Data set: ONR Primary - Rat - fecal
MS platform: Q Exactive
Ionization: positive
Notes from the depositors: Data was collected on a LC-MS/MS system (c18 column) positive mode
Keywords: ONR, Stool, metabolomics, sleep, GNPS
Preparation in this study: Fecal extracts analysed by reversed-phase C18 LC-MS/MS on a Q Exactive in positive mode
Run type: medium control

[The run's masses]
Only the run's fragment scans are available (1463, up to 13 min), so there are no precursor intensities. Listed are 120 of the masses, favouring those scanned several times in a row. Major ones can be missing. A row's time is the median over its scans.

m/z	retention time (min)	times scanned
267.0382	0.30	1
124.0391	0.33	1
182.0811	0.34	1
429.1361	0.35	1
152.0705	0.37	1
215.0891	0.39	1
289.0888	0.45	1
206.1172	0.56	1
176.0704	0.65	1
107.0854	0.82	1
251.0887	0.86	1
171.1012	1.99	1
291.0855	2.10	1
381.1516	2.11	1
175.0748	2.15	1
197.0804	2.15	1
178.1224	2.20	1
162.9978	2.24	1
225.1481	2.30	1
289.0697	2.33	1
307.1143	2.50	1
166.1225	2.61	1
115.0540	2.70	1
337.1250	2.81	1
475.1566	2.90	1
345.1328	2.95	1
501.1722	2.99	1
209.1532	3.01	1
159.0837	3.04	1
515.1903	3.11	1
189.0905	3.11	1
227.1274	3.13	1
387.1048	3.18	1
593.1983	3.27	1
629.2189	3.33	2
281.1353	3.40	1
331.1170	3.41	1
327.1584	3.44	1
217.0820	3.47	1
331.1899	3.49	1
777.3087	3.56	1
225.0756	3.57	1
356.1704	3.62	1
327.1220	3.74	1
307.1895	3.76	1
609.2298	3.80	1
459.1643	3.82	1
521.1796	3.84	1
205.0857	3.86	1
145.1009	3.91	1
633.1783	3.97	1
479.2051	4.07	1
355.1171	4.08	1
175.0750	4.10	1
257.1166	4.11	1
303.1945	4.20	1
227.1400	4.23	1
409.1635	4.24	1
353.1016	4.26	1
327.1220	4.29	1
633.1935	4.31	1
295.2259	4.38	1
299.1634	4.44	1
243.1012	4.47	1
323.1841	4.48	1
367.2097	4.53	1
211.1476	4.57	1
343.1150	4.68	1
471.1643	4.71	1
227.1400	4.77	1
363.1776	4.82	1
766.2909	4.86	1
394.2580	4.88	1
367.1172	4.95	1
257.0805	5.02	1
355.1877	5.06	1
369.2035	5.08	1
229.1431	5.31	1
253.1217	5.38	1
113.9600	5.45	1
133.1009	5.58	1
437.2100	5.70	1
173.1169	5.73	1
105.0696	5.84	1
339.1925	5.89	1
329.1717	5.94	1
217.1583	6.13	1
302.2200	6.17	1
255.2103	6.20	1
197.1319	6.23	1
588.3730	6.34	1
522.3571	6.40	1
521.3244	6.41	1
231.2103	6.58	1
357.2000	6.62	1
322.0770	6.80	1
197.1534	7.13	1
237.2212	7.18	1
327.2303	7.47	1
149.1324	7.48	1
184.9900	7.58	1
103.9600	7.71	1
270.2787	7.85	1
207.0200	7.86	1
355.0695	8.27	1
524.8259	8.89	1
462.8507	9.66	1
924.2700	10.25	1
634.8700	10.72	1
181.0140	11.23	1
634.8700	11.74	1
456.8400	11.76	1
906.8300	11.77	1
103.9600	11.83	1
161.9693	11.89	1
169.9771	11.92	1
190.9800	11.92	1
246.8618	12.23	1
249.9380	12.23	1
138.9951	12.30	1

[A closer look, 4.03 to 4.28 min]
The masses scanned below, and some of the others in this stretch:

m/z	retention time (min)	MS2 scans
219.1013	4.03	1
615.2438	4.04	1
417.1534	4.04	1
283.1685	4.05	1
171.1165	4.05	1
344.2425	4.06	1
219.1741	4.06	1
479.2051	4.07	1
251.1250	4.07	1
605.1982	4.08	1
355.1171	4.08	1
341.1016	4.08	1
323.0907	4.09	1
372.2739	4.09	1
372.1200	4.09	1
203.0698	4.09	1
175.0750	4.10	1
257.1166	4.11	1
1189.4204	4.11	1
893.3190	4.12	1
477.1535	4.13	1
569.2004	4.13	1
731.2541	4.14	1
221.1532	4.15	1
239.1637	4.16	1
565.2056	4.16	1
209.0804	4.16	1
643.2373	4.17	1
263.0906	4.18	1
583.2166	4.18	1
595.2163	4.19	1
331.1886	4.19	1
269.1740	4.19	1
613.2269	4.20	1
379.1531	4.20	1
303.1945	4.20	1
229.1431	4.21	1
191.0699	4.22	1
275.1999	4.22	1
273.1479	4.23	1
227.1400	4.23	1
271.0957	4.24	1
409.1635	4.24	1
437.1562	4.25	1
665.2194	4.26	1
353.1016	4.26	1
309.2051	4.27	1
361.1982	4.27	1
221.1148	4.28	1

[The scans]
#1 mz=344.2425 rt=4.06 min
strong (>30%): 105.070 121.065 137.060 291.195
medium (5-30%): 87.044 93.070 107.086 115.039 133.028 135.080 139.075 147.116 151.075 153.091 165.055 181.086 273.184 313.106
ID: Ion C18H34NO5+, likely [M+NH4]+ of C18H30O5; structure open.
Fragment ions:
87.044: C4H7O2+
93.070: C7H9+
105.070: C8H9+
107.086: C8H11+
115.039: C5H7O3+
121.065: C8H9O+
133.028: C8H5O2+
135.080: C9H11O+
137.060: C8H9O2+
139.075: C8H11O2+
147.116: C11H15+
151.075: C9H11O2+
153.091: C9H13O2+ (C9H21NO3 lost)
165.055: C9H9O3+
181.086: C10H13O3+
273.184: C18H25O2+
291.195: C18H27O3+ (2 H2O + NH3 lost)

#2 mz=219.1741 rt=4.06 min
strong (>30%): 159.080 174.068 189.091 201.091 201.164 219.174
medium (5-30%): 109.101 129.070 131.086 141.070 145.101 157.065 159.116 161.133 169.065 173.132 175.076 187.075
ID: Composition C15H23O+; not identified further.

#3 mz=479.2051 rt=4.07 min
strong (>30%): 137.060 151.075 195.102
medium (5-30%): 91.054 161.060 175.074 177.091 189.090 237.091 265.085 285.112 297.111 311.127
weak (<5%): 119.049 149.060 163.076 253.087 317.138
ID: Ion formula probably C28H31O7+.
Fragment ions:
91.054: C7H7+
119.049: C8H7O+
137.060: C8H9O2+
151.075: C9H11O2+
161.060: C10H9O2+
163.076: C10H11O2+
175.074: C11H11O2+
177.091: C11H13O2+
189.090: C12H13O2+
195.102: C11H15O3+
237.091: C16H13O2+
253.087: C16H13O3+
265.085: C17H13O3+
285.112: C17H17O4+ (C11H14O3 lost)
311.127: C19H19O4+ (C9H12O3 lost)
317.138: C18H21O5+ (C10H10O2 lost)

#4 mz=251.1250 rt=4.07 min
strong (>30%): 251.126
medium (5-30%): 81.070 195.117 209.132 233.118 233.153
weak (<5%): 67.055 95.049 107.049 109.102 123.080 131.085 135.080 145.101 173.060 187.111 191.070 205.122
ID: Ion formula probably C12H20NaO4+. A better scan would help confirm this.

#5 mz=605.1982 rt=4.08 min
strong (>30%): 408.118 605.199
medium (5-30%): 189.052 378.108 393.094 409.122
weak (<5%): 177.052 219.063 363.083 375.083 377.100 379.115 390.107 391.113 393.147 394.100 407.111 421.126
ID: Ion C31H34NaO11+, likely [M+Na]+ of C31H34O11; structure open. Class: 2-arylbenzofuran flavonoids.
Chance of each structure for C31H34O11 [M+Na]+:
buddlenol A, COc1cc(C(O)C(CO)Oc2c(OC)cc(C3Oc4c(OC)cc(C=CC=O)cc4C3CO)cc2OC)ccc1O (48%)
not listed (52%)
Fragment ions:
189.052: C9H10NaO3+
219.063: C10H12NaO4+
375.083: C20H16NaO6+
377.100: C20H18NaO6+
378.108: C20H19NaO6+•
379.115: C20H20NaO6+
390.107: C21H19NaO6+•
393.094: C20H18NaO7+
407.111: C21H20NaO7+ (C10H14O4 lost)
408.118: C21H21NaO7+•
605.199: precursor

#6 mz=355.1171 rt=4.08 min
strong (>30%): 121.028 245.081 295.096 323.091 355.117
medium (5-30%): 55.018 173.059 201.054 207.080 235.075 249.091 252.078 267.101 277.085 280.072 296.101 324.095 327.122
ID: Ion C20H19O6+, likely [M+H]+ of C20H18O6; structure open.
Chance of each structure for C20H18O6 [M+H]+:
COC1=C(c2ccc(O)cc2)C2(CO2)C(OC)(c2ccc(O)cc2)C1=O (8%)
3-Hydroxyterphenyllin, COc1cc(-c2ccc(O)cc2)c(OC)c(O)c1-c1ccc(O)c(O)c1 (3%)
not listed (89%)
Fragment ions:
55.018: C3H3O+
121.028: C7H5O2+
173.059: C11H9O2+ (C9H10O4 lost)
201.054: C12H9O3+ (C8H10O3 lost)
207.080: C15H11O+ (C5H8O5 lost)
235.075: C16H11O2+ (C4H8O4 lost)
245.081: C14H13O4+ (C6H6O2 lost)
249.091: C17H13O2+ (C3H6O4 lost)
252.078: C16H12O3+•
267.101: C17H15O3+ (C3H4O3 lost)
277.085: C18H13O3+ (C2H6O3 lost)
280.072: C17H12O4+•
295.096: C18H15O4+ (C2H4O2 lost)
323.091: C19H15O5+ (CH4O lost)
327.122: C19H19O5+ (CO lost)
355.117: precursor

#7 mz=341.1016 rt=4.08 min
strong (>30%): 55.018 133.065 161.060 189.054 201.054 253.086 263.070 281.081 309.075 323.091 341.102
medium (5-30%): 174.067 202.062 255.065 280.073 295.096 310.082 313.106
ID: Composition C19H17O6+; not identified further.
Fragment ions:
55.018: C3H3O+
133.065: C9H9O+
161.060: C10H9O2+ (C9H8O4 lost)
174.067: C11H10O2+•
189.054: C11H9O3+ (C8H8O3 lost)
201.054: C12H9O3+ (C7H8O3 lost)
202.062: C12H10O3+•
253.086: C16H13O3+ (C3H4O3 lost)
255.065: C15H11O4+ (C4H6O2 lost)
263.070: C17H11O3+ (C2H6O3 lost)
280.073: C17H12O4+•
281.081: C17H13O4+ (C2H4O2 lost)
295.096: C18H15O4+ (CH2O2 lost)
309.075: C18H13O5+ (CH4O lost)
313.106: C18H17O5+ (CO lost)
323.091: C19H15O5+ (H2O lost)
341.102: precursor

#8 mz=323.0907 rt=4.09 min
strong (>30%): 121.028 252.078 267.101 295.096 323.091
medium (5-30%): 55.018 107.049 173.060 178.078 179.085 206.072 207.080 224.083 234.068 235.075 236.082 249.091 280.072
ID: Composition C19H15O5+; not identified further.
Fragment ions:
55.018: C3H3O+
107.049: C7H7O+
121.028: C7H5O2+
173.060: C11H9O2+ (C8H6O3 lost)
178.078: C14H10+•
179.085: C14H11+ (C5H4O5 lost)
206.072: C15H10O+•
207.080: C15H11O+ (C4H4O4 lost)
224.083: C15H12O2+•
234.068: C16H10O2+•
235.075: C16H11O2+ (C3H4O3 lost)
236.082: C16H12O2+•
249.091: C17H13O2+ (C2H2O3 lost)
252.078: C16H12O3+•
267.101: C17H15O3+ (C2O2 lost)
280.072: C17H12O4+•
295.096: C18H15O4+ (CO lost)
323.091: precursor

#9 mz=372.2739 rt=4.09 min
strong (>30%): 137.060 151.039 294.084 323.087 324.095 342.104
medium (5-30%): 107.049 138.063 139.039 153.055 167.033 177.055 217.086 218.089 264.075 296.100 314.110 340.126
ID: Ion formula probably C20H38NO5+. A better scan would help confirm this. Some main peaks are unassigned, so the spectrum may be mixed.

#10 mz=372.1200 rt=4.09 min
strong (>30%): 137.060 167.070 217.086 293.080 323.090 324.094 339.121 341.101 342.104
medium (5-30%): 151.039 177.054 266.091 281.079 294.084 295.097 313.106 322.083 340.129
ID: By mass alone: 167.070 C9H11O3+. No formula scored well. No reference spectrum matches.

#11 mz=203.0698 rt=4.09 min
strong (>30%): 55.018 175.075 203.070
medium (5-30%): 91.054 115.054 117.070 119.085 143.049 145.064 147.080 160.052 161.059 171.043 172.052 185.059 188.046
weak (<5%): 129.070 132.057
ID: Composition C12H11O3+; not identified further.
Fragment ions:
55.018: C3H3O+ (C9H8O2 lost)
91.054: C7H7+ (C5H4O3 lost)
115.054: C9H7+ (C3H4O3 lost)
117.070: C9H9+ (C3H2O3 lost)
119.085: C9H11+ (C3O3 lost)
129.070: C10H9+ (C2H2O3 lost)
143.049: C10H7O+ (C2H4O2 lost)
145.064: C10H9O+ (C2H2O2 lost)
147.080: C10H11O+ (C2O2 lost)
160.052: C10H8O2+•
161.059: C10H9O2+ (C2H2O lost)
171.043: C11H7O2+ (CH4O lost)
172.052: C11H8O2+•
175.075: C11H11O2+ (CO lost)
185.059: C12H9O2+ (H2O lost)
188.046: C11H8O3+•
203.070: precursor

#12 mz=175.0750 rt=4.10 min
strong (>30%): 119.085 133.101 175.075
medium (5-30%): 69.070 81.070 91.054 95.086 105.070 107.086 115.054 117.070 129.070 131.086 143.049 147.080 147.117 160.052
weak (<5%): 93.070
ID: Composition C11H11O2+; not identified further. May be an in-source fragment.
Fragment ions:
91.054: C7H7+ (C4H4O2 lost)
93.070: C7H9+ (C4H2O2 lost)
105.070: C8H9+ (C3H2O2 lost)
115.054: C9H7+ (C2H4O2 lost)
117.070: C9H9+ (C2H2O2 lost)
119.085: C9H11+ (C2O2 lost)
129.070: C10H9+ (CH2O2 lost)
131.086: C10H11+ (CO2 lost)
143.049: C10H7O+ (CH4O lost)
147.080: C10H11O+ (CO lost)
160.052: C10H8O2+•
175.075: precursor

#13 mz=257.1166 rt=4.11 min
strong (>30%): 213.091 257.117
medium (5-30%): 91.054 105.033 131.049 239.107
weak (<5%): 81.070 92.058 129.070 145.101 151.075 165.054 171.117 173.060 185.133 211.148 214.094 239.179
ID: Composition C16H17O3+; not identified further.
Fragment ions:
91.054: C7H7+ (C9H10O3 lost)
105.033: C7H5O+ (C9H12O2 lost)
131.049: C9H7O+ (C7H10O2 lost)
151.075: C9H11O2+ (C7H6O lost)
213.091: C14H13O2+ (C2H4O lost)
239.107: C16H15O2+ (H2O lost)
257.117: precursor

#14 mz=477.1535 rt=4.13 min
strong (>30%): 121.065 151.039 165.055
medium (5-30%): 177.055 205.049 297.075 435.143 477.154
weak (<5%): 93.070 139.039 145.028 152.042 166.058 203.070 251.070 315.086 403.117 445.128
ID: Candidate ion formulas, none certain: C27H25O8+ 0.90. If C27H25O8+: assigned ions: 435.143 C25H23O7+, 297.075 C17H13O5+, 205.049 C11H9O4+, 177.055 C10H9O3+, 165.055 C9H9O3+, 151.039 C8H7O3+, 121.065 C8H9O+. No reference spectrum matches.

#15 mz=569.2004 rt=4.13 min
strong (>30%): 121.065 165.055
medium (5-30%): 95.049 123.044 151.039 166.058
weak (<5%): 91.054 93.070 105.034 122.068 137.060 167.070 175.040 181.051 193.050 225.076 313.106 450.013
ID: Ion formula probably C30H33O11+.
Fragment ions:
95.049: C6H7O+
121.065: C8H9O+
123.044: C7H7O2+
151.039: C8H7O3+
165.055: C9H9O3+
175.040: C10H7O3+
193.050: C10H9O4+

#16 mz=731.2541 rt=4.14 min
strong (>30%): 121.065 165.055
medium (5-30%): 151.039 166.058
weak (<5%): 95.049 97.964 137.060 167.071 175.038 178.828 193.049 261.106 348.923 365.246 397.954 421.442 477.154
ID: Ion formula probably C36H43O16+.
Fragment ions:
95.049: C6H7O+
121.065: C8H9O+
151.039: C8H7O3+
165.055: C9H9O3+

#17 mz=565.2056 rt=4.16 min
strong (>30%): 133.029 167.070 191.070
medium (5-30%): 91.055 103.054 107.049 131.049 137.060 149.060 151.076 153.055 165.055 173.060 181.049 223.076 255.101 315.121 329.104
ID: Composition C31H33O10+; not identified further.
Fragment ions:
91.055: C7H7+
103.054: C8H7+
107.049: C7H7O+
131.049: C9H7O+
133.029: C8H5O2+
137.060: C8H9O2+
149.060: C9H9O2+
151.076: C9H11O2+
153.055: C8H9O3+
165.055: C9H9O3+
167.070: C9H11O3+
173.060: C11H9O2+
181.049: C9H9O4+
191.070: C11H11O3+
255.101: C16H15O3+
315.121: C18H19O5+

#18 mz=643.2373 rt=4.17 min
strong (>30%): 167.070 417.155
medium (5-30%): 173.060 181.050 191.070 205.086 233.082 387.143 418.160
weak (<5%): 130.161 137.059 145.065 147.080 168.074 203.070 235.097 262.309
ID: Ion C33H39O13+, likely [M+H]+ of C33H38O13; structure open. Class: Furanoid lignans.
Fragment ions:
167.070: C9H11O3+
173.060: C11H9O2+
181.050: C9H9O4+
191.070: C11H11O3+
205.086: C12H13O3+
233.082: C13H13O4+
387.143: C21H23O7+
417.155: C22H25O8+

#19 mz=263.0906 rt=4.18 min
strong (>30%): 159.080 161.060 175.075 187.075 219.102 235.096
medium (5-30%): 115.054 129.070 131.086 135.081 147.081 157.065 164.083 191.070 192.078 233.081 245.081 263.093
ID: Composition C14H15O5+; not identified further.
Fragment ions:
115.054: C9H7+ (C5H8O5 lost)
129.070: C10H9+ (C4H6O5 lost)
131.086: C10H11+ (C4H4O5 lost)
135.081: C9H11O+ (C5H4O4 lost)
147.081: C10H11O+ (C4H4O4 lost)
157.065: C11H9O+ (C3H6O4 lost)
159.080: C11H11O+ (C3H4O4 lost)
161.060: C10H9O2+ (C4H6O3 lost)
164.083: C10H12O2+•
175.075: C11H11O2+ (C3H4O3 lost)
187.075: C12H11O2+ (C2H4O3 lost)
191.070: C11H11O3+ (C3H4O2 lost)
192.078: C11H12O3+•
219.102: C13H15O3+ (CO2 lost)
233.081: C13H13O4+ (CH2O lost)
235.096: C13H15O4+ (CO lost)
245.081: C14H13O4+ (H2O lost)
263.093: precursor

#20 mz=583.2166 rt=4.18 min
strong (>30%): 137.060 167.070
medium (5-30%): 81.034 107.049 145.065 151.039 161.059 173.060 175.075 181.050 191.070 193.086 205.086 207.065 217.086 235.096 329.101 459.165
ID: Composition C31H35O11+; not identified further.
Fragment ions:
81.034: C5H5O+
107.049: C7H7O+
137.060: C8H9O2+
145.065: C10H9O+
151.039: C8H7O3+
161.059: C10H9O2+
167.070: C9H11O3+
173.060: C11H9O2+
175.075: C11H11O2+
181.050: C9H9O4+
191.070: C11H11O3+
193.086: C11H13O3+
205.086: C12H13O3+
207.065: C11H11O4+
217.086: C13H13O3+
235.096: C13H15O4+
329.101: C18H17O6+
459.165: C24H27O9+ (C7H8O2 lost)

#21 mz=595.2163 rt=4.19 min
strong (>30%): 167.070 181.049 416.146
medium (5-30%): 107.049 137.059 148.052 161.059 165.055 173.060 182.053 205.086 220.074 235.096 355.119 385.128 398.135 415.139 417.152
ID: Ion formula probably C32H35O11+. A better scan would help confirm this.
Fragment ions:
107.049: C7H7O+
137.059: C8H9O2+
148.052: C9H8O2+•
161.059: C10H9O2+
165.055: C9H9O3+
167.070: C9H11O3+
173.060: C11H9O2+
181.049: C9H9O4+
205.086: C12H13O3+
235.096: C13H15O4+
355.119: C20H19O6+
385.128: C21H21O7+
415.139: C22H23O8+ (C10H12O3 lost)
416.146: C22H24O8+•

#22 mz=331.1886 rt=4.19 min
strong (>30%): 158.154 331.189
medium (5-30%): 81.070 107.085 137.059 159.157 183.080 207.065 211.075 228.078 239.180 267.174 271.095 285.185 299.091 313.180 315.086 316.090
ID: Composition C20H27O4+; not identified further. A better scan would help confirm this.
Fragment ions:
81.070: C6H9+
107.085: C8H11+
137.059: C8H9O2+ (C12H18O2 lost)
183.080: C13H11O+ (C7H16O3 lost)
207.065: C11H11O4+ (C9H16 lost)
228.078: C14H12O3+•
239.180: C18H23+ (C2H4O4 lost)
267.174: C19H23O+ (CH2O2 + H2O lost)
285.185: C19H25O2+ (CH2O2 lost)
313.180: C20H25O3+ (H2O lost)
331.189: precursor

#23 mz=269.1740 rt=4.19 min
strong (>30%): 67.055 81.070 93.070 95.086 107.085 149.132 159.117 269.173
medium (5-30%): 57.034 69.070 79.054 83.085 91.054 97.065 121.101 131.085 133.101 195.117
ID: Composition C15H25O4+; not identified further.
Fragment ions:
57.034: C3H5O+
67.055: C5H7+
69.070: C5H9+
79.054: C6H7+ (C9H18O4 lost)
81.070: C6H9+ (C9H16O4 lost)
83.085: C6H11+ (C9H14O4 lost)
91.054: C7H7+ (C8H18O4 lost)
93.070: C7H9+ (C8H16O4 lost)
95.086: C7H11+ (C8H14O4 lost)
97.065: C6H9O+ (C9H16O3 lost)
107.085: C8H11+ (C7H14O4 lost)
121.101: C9H13+ (C6H12O4 lost)
131.085: C10H11+
133.101: C10H13+ (C5H12O4 lost)
149.132: C11H17+ (C4H8O4 lost)
159.117: C12H15+
269.173: precursor

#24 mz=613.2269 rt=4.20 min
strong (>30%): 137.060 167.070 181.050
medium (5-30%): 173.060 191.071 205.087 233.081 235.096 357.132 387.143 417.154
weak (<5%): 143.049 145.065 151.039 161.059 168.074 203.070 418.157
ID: Ion formula probably C32H37O12+. Class: Furanoid lignans.
Fragment ions:
137.060: C8H9O2+
145.065: C10H9O+
151.039: C8H7O3+
167.070: C9H11O3+
173.060: C11H9O2+
181.050: C9H9O4+
191.071: C11H11O3+
205.087: C12H13O3+
233.081: C13H13O4+
235.096: C13H15O4+
357.132: C20H21O6+
387.143: C21H23O7+
417.154: C22H25O8+ (C10H12O4 lost)

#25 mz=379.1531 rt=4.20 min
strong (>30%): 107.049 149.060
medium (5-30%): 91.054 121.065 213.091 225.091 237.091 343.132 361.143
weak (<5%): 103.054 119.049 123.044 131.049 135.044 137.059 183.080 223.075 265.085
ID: Composition C23H23O5+; not identified further.
Fragment ions:
91.054: C7H7+
107.049: C7H7O+
119.049: C8H7O+
121.065: C8H9O+
137.059: C8H9O2+
149.060: C9H9O2+
213.091: C14H13O2+ (C9H10O3 lost)
225.091: C15H13O2+ (C8H10O3 lost)
237.091: C16H13O2+ (C7H10O3 lost)
343.132: C23H19O3+ (2 H2O lost)
361.143: C23H21O4+ (H2O lost)

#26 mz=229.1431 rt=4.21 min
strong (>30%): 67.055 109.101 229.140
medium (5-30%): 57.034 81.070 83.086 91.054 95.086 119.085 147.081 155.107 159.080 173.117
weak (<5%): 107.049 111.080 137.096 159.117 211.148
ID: Ion C12H21O4+, likely [M+H]+ of C12H20O4; structure open.
Fragment ions:
57.034: C3H5O+ (C9H16O3 lost)
67.055: C5H7+ (C7H14O4 lost)
81.070: C6H9+ (C6H12O4 lost)
83.086: C6H11+ (C6H10O4 lost)
91.054: C7H7+
95.086: C7H11+ (C5H10O4 lost)
107.049: C7H7O+
109.101: C8H13+ (C4H8O4 lost)
111.080: C7H11O+ (C5H10O3 lost)
119.085: C9H11+
137.096: C9H13O+ (C3H8O3 lost)
147.081: C10H11O+
155.107: C9H15O2+ (C3H6O2 lost)
159.080: C11H11O+
173.117: C9H17O3+ (C3H4O lost)

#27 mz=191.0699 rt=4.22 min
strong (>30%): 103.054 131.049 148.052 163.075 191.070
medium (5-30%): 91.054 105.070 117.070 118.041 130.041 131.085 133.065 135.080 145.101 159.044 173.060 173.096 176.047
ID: Composition C11H11O3+; not identified further.
Fragment ions:
91.054: C7H7+ (C4H4O3 lost)
103.054: C8H7+ (C3H4O3 lost)
105.070: C8H9+ (C3H2O3 lost)
117.070: C9H9+ (C2H2O3 lost)
118.041: C8H6O+•
131.049: C9H7O+ (C2H4O2 lost)
133.065: C9H9O+ (C2H2O2 lost)
135.080: C9H11O+ (C2O2 lost)
148.052: C9H8O2+•
159.044: C10H7O2+ (CH4O lost)
163.075: C10H11O2+ (CO lost)
173.060: C11H9O2+ (H2O lost)
176.047: C10H8O3+•
191.070: precursor

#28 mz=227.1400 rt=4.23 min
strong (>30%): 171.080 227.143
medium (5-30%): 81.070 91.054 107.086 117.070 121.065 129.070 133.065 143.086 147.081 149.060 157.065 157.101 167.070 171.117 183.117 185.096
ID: Composition C16H19O+; not identified further.
Fragment ions:
81.070: C6H9+ (C10H10O lost)
91.054: C7H7+ (C9H12O lost)
107.086: C8H11+ (C8H8O lost)
117.070: C9H9+ (C7H10O lost)
121.065: C8H9O+ (C8H10 lost)
129.070: C10H9+ (C6H10O lost)
133.065: C9H9O+ (C7H10 lost)
143.086: C11H11+ (C5H8O lost)
147.081: C10H11O+ (C6H8 lost)
157.065: C11H9O+ (C5H10 lost)
157.101: C12H13+ (C4H6O lost)
171.080: C12H11O+ (C4H8 lost)
171.117: C13H15+ (C3H4O lost)
183.117: C14H15+ (C2H4O lost)
185.096: C13H13O+ (C3H6 lost)
227.143: precursor

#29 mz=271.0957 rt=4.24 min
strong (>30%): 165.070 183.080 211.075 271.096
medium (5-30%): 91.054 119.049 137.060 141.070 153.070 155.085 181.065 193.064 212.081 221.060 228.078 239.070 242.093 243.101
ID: Composition C16H15O4+; not identified further. Class: Stilbenes.
Fragment ions:
91.054: C7H7+ (C9H8O4 lost)
119.049: C8H7O+ (C8H8O3 lost)
137.060: C8H9O2+ (C8H6O2 lost)
141.070: C11H9+ (C5H6O4 lost)
153.070: C12H9+ (C4H6O4 lost)
155.085: C12H11+ (C4H4O4 lost)
165.070: C13H9+ (C3H6O4 lost)
181.065: C13H9O+ (C3H6O3 lost)
183.080: C13H11O+ (C3H4O3 lost)
193.064: C14H9O+ (C2H6O3 lost)
211.075: C14H11O2+ (C2H4O2 lost)
221.060: C15H9O2+
228.078: C14H12O3+•
239.070: C15H11O3+ (CH4O lost)
243.101: C15H15O3+ (CO lost)
271.096: precursor

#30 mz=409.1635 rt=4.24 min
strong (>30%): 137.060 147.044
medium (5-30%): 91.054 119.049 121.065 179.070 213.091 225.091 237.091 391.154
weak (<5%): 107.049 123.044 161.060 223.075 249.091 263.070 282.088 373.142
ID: Ion formula probably C24H25O6+.
Chance of each structure for C24H24O6 [M+H]+:
COc1cc(C2Oc3cc(O)cc(CCc4ccc(O)cc4)c3CC2O)ccc1O (13%)
not listed (87%)
Fragment ions:
91.054: C7H7+
119.049: C8H7O+
121.065: C8H9O+
137.060: C8H9O2+
147.044: C9H7O2+
179.070: C10H11O3+
213.091: C14H13O2+ (C10H12O4 lost)
223.075: C15H11O2+ (C9H14O4 lost)
225.091: C15H13O2+ (C9H12O4 lost)
237.091: C16H13O2+ (C8H12O4 lost)
391.154: C24H23O5+ (H2O lost)

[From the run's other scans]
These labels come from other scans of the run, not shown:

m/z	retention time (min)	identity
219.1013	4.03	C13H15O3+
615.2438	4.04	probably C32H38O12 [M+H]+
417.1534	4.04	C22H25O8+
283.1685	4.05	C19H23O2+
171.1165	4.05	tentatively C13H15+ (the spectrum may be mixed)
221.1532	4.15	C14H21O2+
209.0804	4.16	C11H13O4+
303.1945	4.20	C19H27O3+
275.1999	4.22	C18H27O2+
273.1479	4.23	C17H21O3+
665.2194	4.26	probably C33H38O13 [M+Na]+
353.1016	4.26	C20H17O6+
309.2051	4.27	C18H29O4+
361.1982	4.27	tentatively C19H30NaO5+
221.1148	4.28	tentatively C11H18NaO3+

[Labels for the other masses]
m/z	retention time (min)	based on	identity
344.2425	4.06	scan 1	probably C18H30O5 [M+NH4]+
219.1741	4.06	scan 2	probably C15H23O+
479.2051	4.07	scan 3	tentatively C28H31O7+
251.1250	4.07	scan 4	tentatively C12H20NaO4+
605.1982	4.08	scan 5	probably C31H34O11 [M+Na]+
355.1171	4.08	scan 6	probably C20H18O6 [M+H]+
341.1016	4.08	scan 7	C19H17O6+
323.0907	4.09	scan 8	C19H15O5+
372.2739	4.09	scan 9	tentatively C20H38NO5+ (the spectrum may be mixed)
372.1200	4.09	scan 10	not assigned
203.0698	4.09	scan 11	C12H11O3+
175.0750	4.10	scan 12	probably C11H11O2+
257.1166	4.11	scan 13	C16H17O3+
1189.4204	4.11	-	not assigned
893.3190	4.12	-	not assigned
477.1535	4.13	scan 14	not assigned
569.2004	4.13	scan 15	tentatively C30H33O11+
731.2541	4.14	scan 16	tentatively C36H43O16+
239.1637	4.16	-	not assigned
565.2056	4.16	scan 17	C31H33O10+
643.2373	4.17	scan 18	probably C33H38O13 [M+H]+
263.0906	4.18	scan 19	C14H15O5+
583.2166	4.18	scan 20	C31H35O11+
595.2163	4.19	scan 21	tentatively C32H35O11+
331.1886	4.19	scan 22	probably C20H27O4+
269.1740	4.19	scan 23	C15H25O4+
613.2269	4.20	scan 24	tentatively C32H37O12+
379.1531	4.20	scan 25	C23H23O5+
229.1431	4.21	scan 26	probably C12H20O4 [M+H]+
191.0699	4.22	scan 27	C11H11O3+
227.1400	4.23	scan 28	C16H19O+
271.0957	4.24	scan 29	C16H15O4+
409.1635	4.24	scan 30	tentatively C24H25O6+
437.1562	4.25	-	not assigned